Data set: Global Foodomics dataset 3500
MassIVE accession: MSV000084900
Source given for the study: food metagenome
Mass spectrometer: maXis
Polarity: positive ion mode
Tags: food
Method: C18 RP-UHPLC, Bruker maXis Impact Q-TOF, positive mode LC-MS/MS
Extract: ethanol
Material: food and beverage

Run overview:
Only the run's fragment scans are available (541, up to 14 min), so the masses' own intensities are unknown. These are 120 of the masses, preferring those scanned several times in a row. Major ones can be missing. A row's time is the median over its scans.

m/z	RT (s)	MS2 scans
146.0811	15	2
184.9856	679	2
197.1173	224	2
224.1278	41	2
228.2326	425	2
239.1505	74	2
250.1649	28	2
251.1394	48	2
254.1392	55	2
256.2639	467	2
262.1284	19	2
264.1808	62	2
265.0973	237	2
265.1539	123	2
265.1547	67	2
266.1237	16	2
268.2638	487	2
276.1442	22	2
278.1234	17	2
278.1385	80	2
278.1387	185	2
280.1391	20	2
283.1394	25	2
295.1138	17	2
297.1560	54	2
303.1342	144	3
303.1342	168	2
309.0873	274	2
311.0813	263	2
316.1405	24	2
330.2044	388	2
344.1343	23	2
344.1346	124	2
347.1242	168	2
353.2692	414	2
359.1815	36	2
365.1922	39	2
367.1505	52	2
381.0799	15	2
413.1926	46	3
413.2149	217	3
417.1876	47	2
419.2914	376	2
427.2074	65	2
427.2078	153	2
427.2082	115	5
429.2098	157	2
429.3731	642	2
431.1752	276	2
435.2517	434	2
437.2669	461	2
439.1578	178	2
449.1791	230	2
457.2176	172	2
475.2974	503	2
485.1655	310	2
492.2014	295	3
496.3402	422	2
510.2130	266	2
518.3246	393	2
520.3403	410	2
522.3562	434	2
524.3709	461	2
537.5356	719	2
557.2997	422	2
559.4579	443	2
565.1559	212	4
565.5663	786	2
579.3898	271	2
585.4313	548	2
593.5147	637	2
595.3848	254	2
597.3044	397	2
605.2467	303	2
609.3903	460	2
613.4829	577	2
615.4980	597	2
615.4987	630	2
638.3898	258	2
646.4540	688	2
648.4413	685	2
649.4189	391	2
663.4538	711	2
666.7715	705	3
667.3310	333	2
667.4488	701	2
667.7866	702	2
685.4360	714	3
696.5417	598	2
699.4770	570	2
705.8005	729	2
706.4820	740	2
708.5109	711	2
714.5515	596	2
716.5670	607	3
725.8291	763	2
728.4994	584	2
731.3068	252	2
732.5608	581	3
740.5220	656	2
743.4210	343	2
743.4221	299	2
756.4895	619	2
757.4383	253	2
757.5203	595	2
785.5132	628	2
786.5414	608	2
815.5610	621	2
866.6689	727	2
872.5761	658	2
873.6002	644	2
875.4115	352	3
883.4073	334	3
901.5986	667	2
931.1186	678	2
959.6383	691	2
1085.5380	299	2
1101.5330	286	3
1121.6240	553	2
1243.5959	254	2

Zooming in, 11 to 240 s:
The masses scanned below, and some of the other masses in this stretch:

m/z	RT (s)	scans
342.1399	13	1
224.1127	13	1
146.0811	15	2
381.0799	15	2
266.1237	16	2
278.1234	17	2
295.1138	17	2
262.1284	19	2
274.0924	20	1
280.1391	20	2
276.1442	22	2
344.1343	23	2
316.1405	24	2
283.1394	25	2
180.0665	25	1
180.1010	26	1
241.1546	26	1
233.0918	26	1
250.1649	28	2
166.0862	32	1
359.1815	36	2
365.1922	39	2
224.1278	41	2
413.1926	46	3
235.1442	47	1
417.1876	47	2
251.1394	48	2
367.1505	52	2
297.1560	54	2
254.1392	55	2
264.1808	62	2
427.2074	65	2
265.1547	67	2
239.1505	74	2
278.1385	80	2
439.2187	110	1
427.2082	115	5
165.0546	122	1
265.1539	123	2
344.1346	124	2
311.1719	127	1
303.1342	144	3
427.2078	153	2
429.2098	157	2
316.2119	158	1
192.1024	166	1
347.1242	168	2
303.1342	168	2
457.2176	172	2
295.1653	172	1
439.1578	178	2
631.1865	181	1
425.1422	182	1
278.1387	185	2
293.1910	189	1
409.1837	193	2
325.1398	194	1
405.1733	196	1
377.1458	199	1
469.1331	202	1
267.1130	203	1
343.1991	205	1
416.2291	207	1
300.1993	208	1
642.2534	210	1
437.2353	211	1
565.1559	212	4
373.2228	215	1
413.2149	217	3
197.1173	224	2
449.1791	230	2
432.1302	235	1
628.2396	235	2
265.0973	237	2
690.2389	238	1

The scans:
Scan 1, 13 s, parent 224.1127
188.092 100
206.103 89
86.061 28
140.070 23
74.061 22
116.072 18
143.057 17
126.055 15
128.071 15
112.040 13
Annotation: Best ion formula, uncertain: C8H18NO6+. Another ion of the same compound would help confirm this. (p = 0.88).
Peak assignments: 74.061 = C3H8NO+; 86.061 = C4H8NO+; 112.040 = C5H6NO2+; 126.055 = C6H8NO2+; 128.071 = C6H10NO2+; 140.070 = C7H10NO2+; 188.092 = C8H14NO4+ (2 H2O lost)

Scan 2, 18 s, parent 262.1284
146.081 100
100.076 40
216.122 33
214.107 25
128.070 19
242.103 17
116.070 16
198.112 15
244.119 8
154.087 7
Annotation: C11H20NO6+; most likely C11H19NO6 as [M+H]+. No structure assigned. (p = 0.83).
Peak assignments: 100.076 = C5H10NO+; 116.070 = C5H10NO2+; 128.070 = C6H10NO2+; 146.081 = C6H12NO3+; 154.087 = C8H12NO2+; 198.112 = C10H16NO3+ (CH2O2 + H2O lost); 214.107 = C10H16NO4+ (CH4O2 lost); 216.122 = C10H18NO4+ (CH2O2 lost)

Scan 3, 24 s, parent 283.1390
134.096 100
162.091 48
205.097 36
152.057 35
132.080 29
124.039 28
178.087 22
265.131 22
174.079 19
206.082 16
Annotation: C12H19N4O4+; most likely C12H18N4O4 as [M+H]+. No structure assigned. This scan alone may not settle the call. (p = 0.83).
Peak assignments: 124.039 = C6H6NO2+; 132.080 = C9H10N+; 134.096 = C9H12N+; 152.057 = C7H8N2O2+•; 162.091 = C10H12NO+; 174.079 = C10H10N2O+•; 178.087 = C10H12NO2+; 205.097 = C11H13N2O2+ (CH6N2O2 lost)

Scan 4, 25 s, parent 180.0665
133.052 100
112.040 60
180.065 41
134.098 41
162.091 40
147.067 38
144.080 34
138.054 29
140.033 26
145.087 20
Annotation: C9H10NO3+; most likely C9H9NO3 as [M+H]+. No structure assigned. (p = 0.74). Class: Pyridines and derivatives. This scan alone may not settle the call.
Peak assignments: 112.040 = C5H6NO2+ (C4H4O lost); 133.052 = C8H7NO+•; 138.054 = C7H8NO2+ (C2H2O lost); 140.033 = C6H6NO3+ (C3H4 lost); 180.065 = C9H10NO3+ precursor

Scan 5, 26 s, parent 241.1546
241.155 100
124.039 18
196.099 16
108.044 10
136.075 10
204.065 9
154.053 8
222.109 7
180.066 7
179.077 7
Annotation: C12H21N2O3+; most likely C12H20N2O3 as [M+H]+. No structure assigned.

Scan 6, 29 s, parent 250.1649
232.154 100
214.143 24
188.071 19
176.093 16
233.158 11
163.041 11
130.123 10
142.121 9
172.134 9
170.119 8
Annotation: C11H24NO5+; most likely C11H23NO5 as [M+H]+. No structure assigned. (p = 0.91). Class: Organooxygen compounds. This scan alone may not settle the call.
Peak assignments: 130.123 = C7H16NO+; 172.134 = C9H18NO2+ (C2H6O3 lost); 214.143 = C11H20NO3+ (2 H2O lost); 232.154 = C11H22NO4+ (H2O lost)
Candidates for C11H23NO5 [M+H]+, with the chance of each: 3,4,5,6-tetrahydroxy-2-(pentylamino)hexanal, CCCCCNC(C=O)C(O)C(O)C(O)CO 8%; CC(C)CCNCC1OC(O)(CO)C(O)C1O 4%; other 88%

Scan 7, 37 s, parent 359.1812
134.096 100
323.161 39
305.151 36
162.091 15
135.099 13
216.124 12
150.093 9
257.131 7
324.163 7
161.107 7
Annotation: C16H27N2O7+; most likely C16H26N2O7 as [M+H]+. No structure assigned. (p = 0.82).
Peak assignments: 134.096 = C9H12N+; 161.107 = C10H13N2+; 162.091 = C10H12NO+
Candidates for C16H26N2O7 [M+H]+, with the chance of each: O=Cc1ccc(CO)n1CCCCNCC(=O)C(O)C(O)C(O)CO (in silico) 15%; other 85%

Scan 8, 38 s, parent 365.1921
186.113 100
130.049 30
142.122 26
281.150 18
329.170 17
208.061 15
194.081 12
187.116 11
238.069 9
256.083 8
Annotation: Best ion formula, uncertain: C15H29N2O8+. (p = 0.70).
Peak assignments: 142.122 = C8H16NO+; 186.113 = C9H16NO3+; 194.081 = C10H12NO3+; 281.150 = C14H21N2O4+; 329.170 = C15H25N2O6+ (2 H2O lost)

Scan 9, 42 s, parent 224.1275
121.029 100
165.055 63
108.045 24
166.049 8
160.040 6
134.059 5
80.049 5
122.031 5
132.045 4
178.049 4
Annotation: C12H18NO3+; most likely C12H18NO3 as [M]+. No structure assigned. (p = 0.79).
Peak assignments: 80.049 = C5H6N+; 108.045 = C6H6NO+; 121.029 = C7H5O2+; 134.059 = C8H8NO+ (C4H10O2 lost); 165.055 = C9H9O3+ (C3H9N lost); 166.049 = C8H8NO3+ (C4H10 lost)
Candidates for C12H18NO3 [M]+, with the chance of each: 4-Hydroxybenzoylcholine, C[N+](C)(C)CCOC(=O)c1ccc(O)cc1 15%; other 85%

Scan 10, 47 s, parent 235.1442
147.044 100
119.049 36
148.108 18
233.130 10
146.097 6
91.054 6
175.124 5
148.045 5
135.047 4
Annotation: [M+H]+ of C13H18N2O2; best candidate, uncertain: Coumaroyl putrescin, NCCCCNC(=O)C=Cc1ccc(O)cc1. (p = 0.56). Class: Cinnamic acids and derivatives.
Peak assignments: 91.054 = C7H7+; 119.049 = C8H7O+; 146.097 = C10H12N+ (C3H7NO2 lost); 147.044 = C9H7O2+ (C4H12N2 lost); 175.124 = C11H15N2+ (C2H4O2 lost)
Candidates for C13H18N2O2 [M+H]+, with the chance of each: Coumaroyl putrescin, NCCCCNC(=O)C=Cc1ccc(O)cc1 56%; other 44%

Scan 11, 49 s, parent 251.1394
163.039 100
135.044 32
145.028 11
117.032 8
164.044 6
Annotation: Likely Caffeoyl putrescin, NCCCCNC(=O)C=Cc1ccc(O)c(O)c1 (C13H18N2O3, [M+H]+). (p = 0.88). Class: Cinnamic acids and derivatives.
Peak assignments: 135.044 = C8H7O2+ from *C=Cc1ccc(O)c(O)c1; 163.039 = C9H7O3+ caffeoyl acylium
Candidates for C13H18N2O3 [M+H]+, with the chance of each: Caffeoyl putrescin, NCCCCNC(=O)C=Cc1ccc(O)c(O)c1 88%; other 12%

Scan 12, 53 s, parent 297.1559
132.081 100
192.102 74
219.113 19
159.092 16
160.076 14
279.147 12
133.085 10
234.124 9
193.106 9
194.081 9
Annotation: Candidate ion formulas, none certain: C13H21N4O4+, score 0.85. The first would be C13H20N4O4 as [M+H]+. Assuming C13H21N4O4+: assigned product ions: 234.124 C12H16N3O2+, 219.113 C12H15N2O2+, 194.081 C10H12NO3+, 192.102 C11H14NO2+, 160.076 C10H10NO+, 159.092 C10H11N2+, 132.081 C9H10N+.

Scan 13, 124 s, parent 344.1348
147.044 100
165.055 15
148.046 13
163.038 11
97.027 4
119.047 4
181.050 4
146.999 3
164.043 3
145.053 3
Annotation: Best ion formula, uncertain: C15H22NO8+. Another ion of the same compound would help confirm this. (p = 0.74).
Peak assignments: 147.044 = C9H7O2+; 163.038 = C9H7O3+; 165.055 = C9H9O3+

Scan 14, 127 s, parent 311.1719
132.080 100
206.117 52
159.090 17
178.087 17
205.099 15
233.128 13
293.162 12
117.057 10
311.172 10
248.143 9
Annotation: Candidate ion formulas, none certain: C14H23N4O4+, score 0.89. The first would be C14H22N4O4 as [M+H]+. Assuming C14H23N4O4+: assigned product ions: 293.162 C14H21N4O3+, 233.128 C13H17N2O2+, 206.117 C12H16NO2+, 178.087 C10H12NO2+, 132.080 C9H10N+. Neutral losses: H2O to 293.162.

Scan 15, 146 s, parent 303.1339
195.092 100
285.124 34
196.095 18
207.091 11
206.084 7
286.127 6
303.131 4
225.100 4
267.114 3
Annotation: [M+H]+ of C16H18N2O4; best candidate, uncertain: Aspergillspin B, OCC(O)C(O)CC(O)c1nccc2c1[nH]c1ccccc12. (p = 0.63). Class: Harmala alkaloids.
Peak assignments: 195.092 = C13H11N2+; 207.091 = C14H11N2+; 285.124 = C16H17N2O3+ (H2O lost); 303.131 = C16H19N2O4+ precursor
Candidates for C16H18N2O4 [M+H]+, with the chance of each: Aspergillspin B, OCC(O)C(O)CC(O)c1nccc2c1[nH]c1ccccc12 63%; other 37%

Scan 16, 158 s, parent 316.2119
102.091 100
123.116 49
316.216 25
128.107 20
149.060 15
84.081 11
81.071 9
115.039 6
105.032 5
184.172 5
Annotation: C16H30NO5+; most likely C16H29NO5 as [M+H]+. No structure assigned. (p = 0.90). Class: Fatty Acyls.
Peak assignments: 84.081 = C5H10N+; 102.091 = C5H12NO+; 115.039 = C5H7O3+; 123.116 = C9H15+; 128.107 = C7H14NO+; 149.060 = C9H9O2+
Candidates for C16H29NO5 [M+H]+, with the chance of each: COC(=O)CCC(=O)OCCN1C(C)(C)CC(O)CC1(C)C 11%; CC1(C)CC(OC(=O)CCCC(=O)O)CC(C)(C)N1CCO (in silico) 3%; COC(=O)CCC(=O)OC1CC(C)(C)N(CCO)C(C)(C)C1 (in silico) 3%; other 83%

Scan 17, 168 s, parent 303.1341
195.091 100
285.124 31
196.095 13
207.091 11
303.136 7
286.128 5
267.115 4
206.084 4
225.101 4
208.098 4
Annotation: [M+H]+ of C16H18N2O4; best candidate, uncertain: Aspergillspin B, OCC(O)C(O)CC(O)c1nccc2c1[nH]c1ccccc12. (p = 0.63). Class: Harmala alkaloids.
Peak assignments: 195.091 = C13H11N2+; 207.091 = C14H11N2+; 285.124 = C16H17N2O3+ (H2O lost); 303.136 = C16H19N2O4+ precursor
Candidates for C16H18N2O4 [M+H]+, with the chance of each: Aspergillspin B, OCC(O)C(O)CC(O)c1nccc2c1[nH]c1ccccc12 63%; other 37%

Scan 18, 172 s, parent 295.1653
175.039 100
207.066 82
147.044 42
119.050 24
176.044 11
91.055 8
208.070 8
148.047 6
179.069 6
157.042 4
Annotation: Ion formula C15H23N2O4+; adduct and structure open.

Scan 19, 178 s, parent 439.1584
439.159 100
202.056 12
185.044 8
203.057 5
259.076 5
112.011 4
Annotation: Best ion formula, uncertain: C19H28NaO10+. This scan alone may not settle the call.

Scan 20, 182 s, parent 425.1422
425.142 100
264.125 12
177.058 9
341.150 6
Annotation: Ion formula C18H26NaO10+; adduct and structure open. Another ion of the same compound would help confirm this.

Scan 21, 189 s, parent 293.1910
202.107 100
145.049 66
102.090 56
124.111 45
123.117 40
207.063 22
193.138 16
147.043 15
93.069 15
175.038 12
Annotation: Small ions: 123.117 C9H15+, 93.069 C7H9+.

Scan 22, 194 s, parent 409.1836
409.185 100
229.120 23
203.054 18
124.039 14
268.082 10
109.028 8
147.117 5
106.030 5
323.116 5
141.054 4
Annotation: C19H30NaO8+; most likely C19H30O8 as [M+Na]+. No structure assigned. This scan alone may not settle the call. (p = 0.74).
Peak assignments: 109.028 = C6H5O2+; 141.054 = C7H9O3+; 147.117 = C11H15+; 203.054 = C8H11O6+; 229.120 = C13H18NaO2+; 409.185 = C19H30NaO8+ precursor
Candidates for C19H30O8 [M+Na]+, with the chance of each: Citroside A, CC(=O)C=C=C1C(C)(C)CC(O)CC1(C)OC1OC(CO)C(O)C(O)C1O 21%; other 79%

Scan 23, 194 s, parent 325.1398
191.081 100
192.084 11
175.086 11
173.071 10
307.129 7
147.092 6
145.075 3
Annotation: Likely Quinoxalinedione + 2Methyl +, Cc1cc2[nH]c(=O)c(=O)n(CC(O)C(O)C(O)CO)c2cc1C (C15H20N2O6, [M+H]+). (p = 0.79). Class: Diazanaphthalenes.
Peak assignments: 147.092 = C9H11N2+; 173.071 = C10H9N2O+; 175.086 = C10H11N2O+; 191.081 = C10H11N2O2+ from *n1c(=O)c(=O)[nH]c2cc(C)c(C)cc21; 307.129 = C15H19N2O5+ (H2O lost)
Candidates for C15H20N2O6 [M+H]+, with the chance of each: Quinoxalinedione + 2Methyl +, Cc1cc2[nH]c(=O)c(=O)n(CC(O)C(O)C(O)CO)c2cc1C 79%; Cc1cc2[nH]c(=O)c(=O)[nH]c2c(CC(O)C(O)C(O)CO)c1C 5%; other 16%

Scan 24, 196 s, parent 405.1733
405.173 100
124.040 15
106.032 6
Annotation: Ion formula C16H30NaO10+; adduct and structure open. Another ion of the same compound would help confirm this.

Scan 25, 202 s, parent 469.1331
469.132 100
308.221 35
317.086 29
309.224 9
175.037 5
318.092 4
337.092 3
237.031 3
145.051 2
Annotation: C19H26NaO12+; most likely C19H26O12 as [M+Na]+. No structure assigned.

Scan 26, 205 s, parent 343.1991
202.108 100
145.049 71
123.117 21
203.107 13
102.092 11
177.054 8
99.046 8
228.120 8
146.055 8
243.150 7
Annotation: Small ions: 123.117 C9H15+, 102.092 C5H12NO+.

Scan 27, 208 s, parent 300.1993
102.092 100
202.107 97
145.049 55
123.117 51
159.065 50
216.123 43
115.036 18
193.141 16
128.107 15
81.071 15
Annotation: Reads as magnesium adduct ion (MgC12H31NO4Na+). (p = 0.56)

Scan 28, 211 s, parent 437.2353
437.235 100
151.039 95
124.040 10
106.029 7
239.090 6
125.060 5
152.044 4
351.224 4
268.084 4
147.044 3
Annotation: Likely Nonaethylene glycol, OCCOCCOCCOCCOCCOCCOCCOCCOCCO (C18H38O10, [M+Na]+). (p = 0.72). Class: Organooxygen compounds. Another ion of the same compound would help confirm this.
Peak assignments: 125.060 = C7H9O2+; 151.039 = C8H7O3+; 437.235 = C18H38NaO10+ precursor

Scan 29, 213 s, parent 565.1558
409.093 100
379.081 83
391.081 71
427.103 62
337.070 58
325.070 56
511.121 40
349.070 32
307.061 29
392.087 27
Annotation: Ion formula C26H29O14+; adduct and structure open.

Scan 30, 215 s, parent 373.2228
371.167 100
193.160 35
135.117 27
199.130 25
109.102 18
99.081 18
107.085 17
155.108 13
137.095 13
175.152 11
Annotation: Neutral losses: C6H12O6 to 193.160. Small ions: 135.117 C10H15+.

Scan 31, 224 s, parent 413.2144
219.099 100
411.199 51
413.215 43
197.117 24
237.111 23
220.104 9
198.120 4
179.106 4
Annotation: No annotation.

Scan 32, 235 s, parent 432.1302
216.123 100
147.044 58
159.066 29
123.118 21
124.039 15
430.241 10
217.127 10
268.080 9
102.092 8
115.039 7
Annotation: Small ions: 115.039 C5H7O3+.

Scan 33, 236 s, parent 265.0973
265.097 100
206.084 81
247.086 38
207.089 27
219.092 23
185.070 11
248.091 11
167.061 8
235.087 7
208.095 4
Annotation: Likely Perlolyrine, OCc1ccc(-c2nccc3c2[nH]c2ccccc23)o1 (C16H12N2O2, [M+H]+). (p = 0.74).
Peak assignments: 167.061 = C11H7N2+ from *c1nccc2c1[nH]c1ccccc12; 185.070 = C11H9N2O+ (C5H4O lost); 206.084 = C14H10N2+•; 219.092 = C15H11N2+ (CH2O2 lost); 235.087 = C15H11N2O+ (CH2O lost); 247.086 = C16H11N2O+ (H2O lost); 265.097 = C16H13N2O2+ precursor
Candidates for C16H12N2O2 [M+H]+, with the chance of each: Perlolyrine, OCc1ccc(-c2nccc3c2[nH]c2ccccc23)o1 74%; other 26%

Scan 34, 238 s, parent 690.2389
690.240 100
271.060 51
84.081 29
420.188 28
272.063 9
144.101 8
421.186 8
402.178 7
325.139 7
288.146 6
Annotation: Best ion formula, uncertain: C33H40NO15+. This scan alone may not settle the call. (p = 0.81).
Peak assignments: 84.081 = C5H10N+; 144.101 = C7H14NO2+; 271.060 = C15H11O5+; 421.186 = C22H29O8+; 690.240 = C33H40NO15+ precursor

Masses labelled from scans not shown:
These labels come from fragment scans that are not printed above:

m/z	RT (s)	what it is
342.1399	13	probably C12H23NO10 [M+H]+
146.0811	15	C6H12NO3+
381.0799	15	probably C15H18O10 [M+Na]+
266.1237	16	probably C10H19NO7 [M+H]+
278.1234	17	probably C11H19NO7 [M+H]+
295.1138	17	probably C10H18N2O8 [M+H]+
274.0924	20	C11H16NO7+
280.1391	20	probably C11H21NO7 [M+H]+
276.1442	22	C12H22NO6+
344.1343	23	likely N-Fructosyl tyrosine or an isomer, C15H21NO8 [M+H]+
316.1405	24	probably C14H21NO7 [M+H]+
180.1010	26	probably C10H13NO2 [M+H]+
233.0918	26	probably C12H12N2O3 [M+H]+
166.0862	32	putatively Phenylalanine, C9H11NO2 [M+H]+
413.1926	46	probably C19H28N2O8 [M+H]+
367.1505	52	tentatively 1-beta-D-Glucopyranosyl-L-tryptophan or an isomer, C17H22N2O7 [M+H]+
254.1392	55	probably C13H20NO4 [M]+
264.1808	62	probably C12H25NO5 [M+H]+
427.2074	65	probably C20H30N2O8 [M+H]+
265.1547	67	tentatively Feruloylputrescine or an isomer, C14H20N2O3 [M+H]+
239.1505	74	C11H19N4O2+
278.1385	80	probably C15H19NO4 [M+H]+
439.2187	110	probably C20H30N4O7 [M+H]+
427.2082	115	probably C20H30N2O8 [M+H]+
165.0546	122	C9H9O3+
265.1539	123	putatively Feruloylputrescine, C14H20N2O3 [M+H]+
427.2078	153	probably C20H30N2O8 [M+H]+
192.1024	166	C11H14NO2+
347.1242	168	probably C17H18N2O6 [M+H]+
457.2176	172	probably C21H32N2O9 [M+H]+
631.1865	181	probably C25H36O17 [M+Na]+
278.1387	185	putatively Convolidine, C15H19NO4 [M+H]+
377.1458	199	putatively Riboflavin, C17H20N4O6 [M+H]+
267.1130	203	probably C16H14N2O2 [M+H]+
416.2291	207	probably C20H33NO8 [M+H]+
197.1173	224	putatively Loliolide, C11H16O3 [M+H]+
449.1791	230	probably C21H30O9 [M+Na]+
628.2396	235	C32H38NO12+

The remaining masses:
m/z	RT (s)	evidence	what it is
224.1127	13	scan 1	tentatively C8H18NO6+
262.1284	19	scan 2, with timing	probably [M+H-H2O]+ of the molecule that gives 280.1391 (C11H21NO7)
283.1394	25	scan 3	probably C12H18N4O4 [M+H]+
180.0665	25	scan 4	probably C9H9NO3 [M+H]+
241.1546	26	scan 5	probably C12H20N2O3 [M+H]+
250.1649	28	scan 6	probably C11H23NO5 [M+H]+
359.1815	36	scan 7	probably C16H26N2O7 [M+H]+
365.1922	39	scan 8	tentatively C15H29N2O8+
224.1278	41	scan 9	probably C12H18NO3 [M]+
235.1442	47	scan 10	tentatively Coumaroyl putrescin, C13H18N2O2 [M+H]+
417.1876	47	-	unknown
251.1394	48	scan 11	likely Caffeoyl putrescin, C13H18N2O3 [M+H]+
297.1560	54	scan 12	unknown
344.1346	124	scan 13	tentatively C15H22NO8+
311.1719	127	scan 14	unknown
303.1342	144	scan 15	tentatively Aspergillspin B, C16H18N2O4 [M+H]+
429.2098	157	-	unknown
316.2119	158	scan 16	probably C16H29NO5 [M+H]+
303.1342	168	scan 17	tentatively Aspergillspin B, C16H18N2O4 [M+H]+
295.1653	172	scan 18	probably C15H23N2O4+
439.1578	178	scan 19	tentatively C19H28NaO10+
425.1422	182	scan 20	probably C18H26NaO10+
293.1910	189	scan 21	unknown
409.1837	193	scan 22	probably C19H30O8 [M+Na]+
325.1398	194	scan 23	likely Quinoxalinedione + 2Methyl +, C15H20N2O6 [M+H]+
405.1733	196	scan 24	probably C16H30NaO10+
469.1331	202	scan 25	probably C19H26O12 [M+Na]+
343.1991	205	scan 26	unknown
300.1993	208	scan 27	probably a magnesium adduct ion
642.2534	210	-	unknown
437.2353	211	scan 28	likely Nonaethylene glycol, C18H38O10 [M+Na]+, usually a lab contaminant
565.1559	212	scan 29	probably C26H29O14+
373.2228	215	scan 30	unknown
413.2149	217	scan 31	unknown
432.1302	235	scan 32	unknown
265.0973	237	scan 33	likely Perlolyrine, C16H12N2O2 [M+H]+
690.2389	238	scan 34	tentatively C33H40NO15+

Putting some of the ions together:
- At 20 s, 2 masses probably come from one molecule, C11H21NO7: 280.1391 [M+H]+ and 262.1284 [M+H-H2O]+.